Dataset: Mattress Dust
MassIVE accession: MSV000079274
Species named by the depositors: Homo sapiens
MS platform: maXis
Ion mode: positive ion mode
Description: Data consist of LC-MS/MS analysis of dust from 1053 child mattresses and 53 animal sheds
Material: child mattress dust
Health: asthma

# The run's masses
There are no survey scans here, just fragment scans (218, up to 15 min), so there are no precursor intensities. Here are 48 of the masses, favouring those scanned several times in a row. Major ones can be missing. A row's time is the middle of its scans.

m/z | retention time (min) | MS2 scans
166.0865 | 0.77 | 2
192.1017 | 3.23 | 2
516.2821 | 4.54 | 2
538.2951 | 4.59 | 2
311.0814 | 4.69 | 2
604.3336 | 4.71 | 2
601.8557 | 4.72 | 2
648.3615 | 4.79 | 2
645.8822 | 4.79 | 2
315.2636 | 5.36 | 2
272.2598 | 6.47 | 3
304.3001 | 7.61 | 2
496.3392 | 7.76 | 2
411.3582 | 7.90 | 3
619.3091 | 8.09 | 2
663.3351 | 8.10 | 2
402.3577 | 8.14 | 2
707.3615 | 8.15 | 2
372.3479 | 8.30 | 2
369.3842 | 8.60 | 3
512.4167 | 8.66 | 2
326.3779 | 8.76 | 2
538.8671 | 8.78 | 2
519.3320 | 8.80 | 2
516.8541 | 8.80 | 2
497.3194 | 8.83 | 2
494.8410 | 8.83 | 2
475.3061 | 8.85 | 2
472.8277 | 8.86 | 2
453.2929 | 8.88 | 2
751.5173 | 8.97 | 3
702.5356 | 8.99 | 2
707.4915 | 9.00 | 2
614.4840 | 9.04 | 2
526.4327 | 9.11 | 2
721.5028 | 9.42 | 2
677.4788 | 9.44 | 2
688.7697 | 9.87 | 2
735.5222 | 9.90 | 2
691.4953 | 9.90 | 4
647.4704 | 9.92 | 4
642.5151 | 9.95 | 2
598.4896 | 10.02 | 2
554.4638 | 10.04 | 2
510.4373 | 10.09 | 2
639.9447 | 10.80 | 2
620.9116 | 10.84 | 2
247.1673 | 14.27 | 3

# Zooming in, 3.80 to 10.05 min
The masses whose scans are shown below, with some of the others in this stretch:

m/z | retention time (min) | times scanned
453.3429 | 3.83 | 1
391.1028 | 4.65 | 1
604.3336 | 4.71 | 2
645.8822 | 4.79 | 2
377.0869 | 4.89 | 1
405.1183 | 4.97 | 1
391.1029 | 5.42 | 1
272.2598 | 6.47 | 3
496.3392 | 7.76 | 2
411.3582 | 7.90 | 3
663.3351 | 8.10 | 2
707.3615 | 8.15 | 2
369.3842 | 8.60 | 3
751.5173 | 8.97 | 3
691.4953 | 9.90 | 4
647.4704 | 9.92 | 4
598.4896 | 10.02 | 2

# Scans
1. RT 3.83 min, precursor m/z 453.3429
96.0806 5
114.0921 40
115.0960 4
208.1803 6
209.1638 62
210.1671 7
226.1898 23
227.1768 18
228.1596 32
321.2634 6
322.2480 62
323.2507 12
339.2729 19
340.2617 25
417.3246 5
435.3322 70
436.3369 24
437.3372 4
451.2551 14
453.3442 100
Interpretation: Ion formula C24H45N4O4+; adduct and structure open. Likely class: Lactams.
Annotated peaks:
453.3442: C24H45N4O4+ precursor
435.3322: C24H43N4O3+ loss of H2O
417.3246: C24H41N4O2+ loss of 2 H2O
339.2729: C18H35N4O2+ loss of C6H10O2
322.2480: C18H32N3O2+ loss of C6H13NO2
321.2634: C18H33N4O+ loss of C6H12O3
228.1596: C12H22NO3+
226.1898: C12H24N3O+
209.1638: C12H21N2O+
208.1803: C12H22N3+
114.0921: C6H12NO+
96.0806: C6H10N+

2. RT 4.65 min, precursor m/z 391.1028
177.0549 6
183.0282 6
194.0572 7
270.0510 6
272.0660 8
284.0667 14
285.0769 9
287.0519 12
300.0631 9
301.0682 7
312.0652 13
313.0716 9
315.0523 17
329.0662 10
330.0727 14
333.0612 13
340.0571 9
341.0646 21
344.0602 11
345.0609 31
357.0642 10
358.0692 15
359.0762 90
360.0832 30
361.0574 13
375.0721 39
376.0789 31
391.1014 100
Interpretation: C19H19O9+; most likely C19H18O9 as [M+H]+. No structure assigned. Likely class: Flavonoids.
Structure candidates for C19H18O9 [M+H]+, most likely first:
14% COc1cc2oc(-c3cc(OC)c(OC)c(OC)c3)c(O)c(=O)c2c(O)c1O (in silico)
5% COc1cc(-c2oc3c(O)c(OC)cc(O)c3c(=O)c2O)cc(OC)c1OC (in silico)
4% 3,5,3'-Trihydroxy-6,7,4',5'-tetramethoxyflavone, COc1cc(-c2oc3cc(OC)c(OC)c(O)c3c(=O)c2O)cc(O)c1OC
77% other
Annotated peaks:
391.1014: C19H19O9+ precursor
375.0721: C18H15O9+ loss of CH4
361.0574: C17H13O9+ loss of C2H6
359.0762: C18H15O8+ loss of CH4O
357.0642: C18H13O8+
345.0609: C17H13O8+ loss of C2H6O
341.0646: C18H13O7+
333.0612: C16H13O8+ loss of C3H6O
329.0662: C17H13O7+ loss of C2H6O2
315.0523: C16H11O7+ loss of C3H8O2
313.0716: C17H13O6+ loss of C2H6O3
301.0682: C16H13O6+ loss of C3H6O3
287.0519: C15H11O6+ loss of C4H8O3
285.0769: C16H13O5+ loss of C3H6O4
183.0282: C8H7O5+
177.0549: C10H9O3+

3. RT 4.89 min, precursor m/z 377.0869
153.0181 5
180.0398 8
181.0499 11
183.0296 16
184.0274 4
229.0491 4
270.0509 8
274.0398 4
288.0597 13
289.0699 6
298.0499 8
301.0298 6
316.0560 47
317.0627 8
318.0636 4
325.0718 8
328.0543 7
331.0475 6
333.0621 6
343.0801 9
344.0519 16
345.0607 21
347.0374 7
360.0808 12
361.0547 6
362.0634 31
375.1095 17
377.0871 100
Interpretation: C18H17O9+; most likely C18H16O9 as [M+H]+. No structure assigned. Likely class: Flavonoids.
Structure candidates for C18H16O9 [M+H]+, most likely first:
7% COc1cc(-c2oc3cc(OC)c(O)c(O)c3c(=O)c2O)cc(OC)c1O (in silico)
3% Apuleisin, COc1ccc(-c2oc3cc(OC)c(O)c(O)c3c(=O)c2OC)c(O)c1O
90% other
Annotated peaks:
377.0871: C18H17O9+ precursor
361.0547: C17H13O9+ loss of CH4
347.0374: C16H11O9+ loss of C2H6
345.0607: C17H13O8+ loss of CH4O
333.0621: C16H13O8+ loss of C2H4O
331.0475: C16H11O8+ loss of C2H6O
317.0627: C16H13O7+ loss of C2H4O2
289.0699: C15H13O6+ loss of C3H4O3
229.0491: C13H9O4+ loss of C5H8O5
183.0296: C8H7O5+ loss of C10H10O4
181.0499: C9H9O4+ loss of C9H8O5
153.0181: C7H5O4+

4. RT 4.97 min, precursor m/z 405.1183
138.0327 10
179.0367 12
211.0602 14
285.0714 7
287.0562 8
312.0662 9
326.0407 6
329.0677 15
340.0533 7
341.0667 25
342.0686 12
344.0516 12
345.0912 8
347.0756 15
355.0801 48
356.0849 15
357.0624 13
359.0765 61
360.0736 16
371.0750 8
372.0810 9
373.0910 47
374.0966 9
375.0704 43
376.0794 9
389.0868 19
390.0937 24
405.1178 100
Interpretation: C20H21O9+; most likely C20H20O9 as [M+H]+. No structure assigned.
Structure candidates for C20H20O9 [M+H]+, most likely first:
6% COc1cc(-c2oc3cc(OC)c(OC)c(OC)c3c(=O)c2OC)c(O)cc1O
4% COc1cc(-c2oc3cc(OC)c(OC)c(OC)c3c(=O)c2O)c(OC)cc1O
4% Apulein, COc1cc(O)c(-c2oc3cc(OC)c(OC)c(OC)c3c(=O)c2OC)cc1O
86% other
Annotated peaks:
405.1178: C20H21O9+ precursor
389.0868: C19H17O9+ loss of CH4
375.0704: C18H15O9+ loss of C2H6
373.0910: C19H17O8+ loss of CH4O
371.0750: C19H15O8+
359.0765: C18H15O8+ loss of C2H6O
357.0624: C18H13O8+
355.0801: C19H15O7+
347.0756: C17H15O8+ loss of C3H6O
341.0667: C18H13O7+
329.0677: C17H13O7+ loss of C3H8O2
287.0562: C15H11O6+ loss of C5H10O3
211.0602: C10H11O5+ loss of C10H10O4

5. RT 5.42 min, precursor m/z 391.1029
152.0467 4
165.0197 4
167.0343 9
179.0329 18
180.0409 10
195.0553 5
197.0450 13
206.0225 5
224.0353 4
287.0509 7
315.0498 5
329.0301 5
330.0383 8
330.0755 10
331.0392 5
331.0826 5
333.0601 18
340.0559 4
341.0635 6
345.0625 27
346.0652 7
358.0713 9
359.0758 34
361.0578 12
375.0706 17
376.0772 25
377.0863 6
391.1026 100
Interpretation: C19H19O9+; most likely C19H18O9 as [M+H]+. No structure assigned.
Annotated peaks:
391.1026: C19H19O9+ precursor
377.0863: C18H17O9+ loss of CH2
375.0706: C18H15O9+ loss of CH4
361.0578: C17H13O9+ loss of C2H6
359.0758: C18H15O8+ loss of CH4O
345.0625: C17H13O8+ loss of C2H6O
341.0635: C18H13O7+
333.0601: C16H13O8+ loss of C3H6O
331.0826: C17H15O7+ loss of C2H4O2
329.0301: C16H9O8+
315.0498: C16H11O7+ loss of C3H8O2
197.0450: C9H9O5+ loss of C10H10O4
179.0329: C9H7O4+
167.0343: C8H7O4+
165.0197: C8H5O4+

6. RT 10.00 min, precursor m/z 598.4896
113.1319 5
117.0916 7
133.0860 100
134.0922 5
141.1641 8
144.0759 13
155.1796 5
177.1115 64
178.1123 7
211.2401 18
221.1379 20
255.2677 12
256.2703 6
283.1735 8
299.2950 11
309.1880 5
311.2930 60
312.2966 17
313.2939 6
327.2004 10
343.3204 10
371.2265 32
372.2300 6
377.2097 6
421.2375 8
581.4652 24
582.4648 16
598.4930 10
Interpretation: C31H68NO9+; most likely C31H64O9 as [M+NH4]+. No structure assigned. Likely class: Organooxygen compounds.
Structure candidates for C31H64O9 [M+NH4]+, most likely first:
39% CCCCCCCCCCCCCCCOCCOCCOCCOCCOCCOCCOCCOCCO
5% CC(C)CCCC(C)CCCC(C)CCOCCOCCOCCOCCOCCOCCOCCOCCO
56% other
Annotated peaks:
598.4930: C31H68NO9+ precursor
581.4652: C31H65O9+ loss of NH3
371.2265: C16H35O9+
327.2004: C14H31O8+
311.2930: C20H39O2+
299.2950: C19H39O2+
283.1735: C12H27O7+
255.2677: C17H35O+
211.2401: C15H31+
155.1796: C11H23+
141.1641: C10H21+
117.0916: C6H13O2+
113.1319: C8H17+

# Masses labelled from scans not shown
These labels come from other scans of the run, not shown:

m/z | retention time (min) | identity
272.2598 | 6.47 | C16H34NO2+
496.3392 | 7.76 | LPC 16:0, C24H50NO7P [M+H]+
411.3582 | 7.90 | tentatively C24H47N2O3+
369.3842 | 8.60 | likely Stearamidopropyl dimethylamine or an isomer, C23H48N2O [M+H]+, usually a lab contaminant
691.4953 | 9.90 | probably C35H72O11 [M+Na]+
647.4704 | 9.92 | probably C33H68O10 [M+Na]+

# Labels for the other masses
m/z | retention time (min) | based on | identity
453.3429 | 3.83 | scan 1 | C24H45N4O4+
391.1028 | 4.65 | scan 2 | probably C19H18O9 [M+H]+
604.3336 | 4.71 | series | probably an ethoxylated polymer, one of a series with steps of C2H4O
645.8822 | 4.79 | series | probably an ethoxylated polymer, one of a series with steps of C2H4O
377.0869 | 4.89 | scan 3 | probably C18H16O9 [M+H]+
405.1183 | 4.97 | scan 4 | probably C20H20O9 [M+H]+
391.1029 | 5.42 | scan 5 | probably C19H18O9 [M+H]+
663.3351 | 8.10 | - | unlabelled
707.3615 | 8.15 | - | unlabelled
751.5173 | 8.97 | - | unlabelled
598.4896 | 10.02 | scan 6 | probably C31H64O9 [M+NH4]+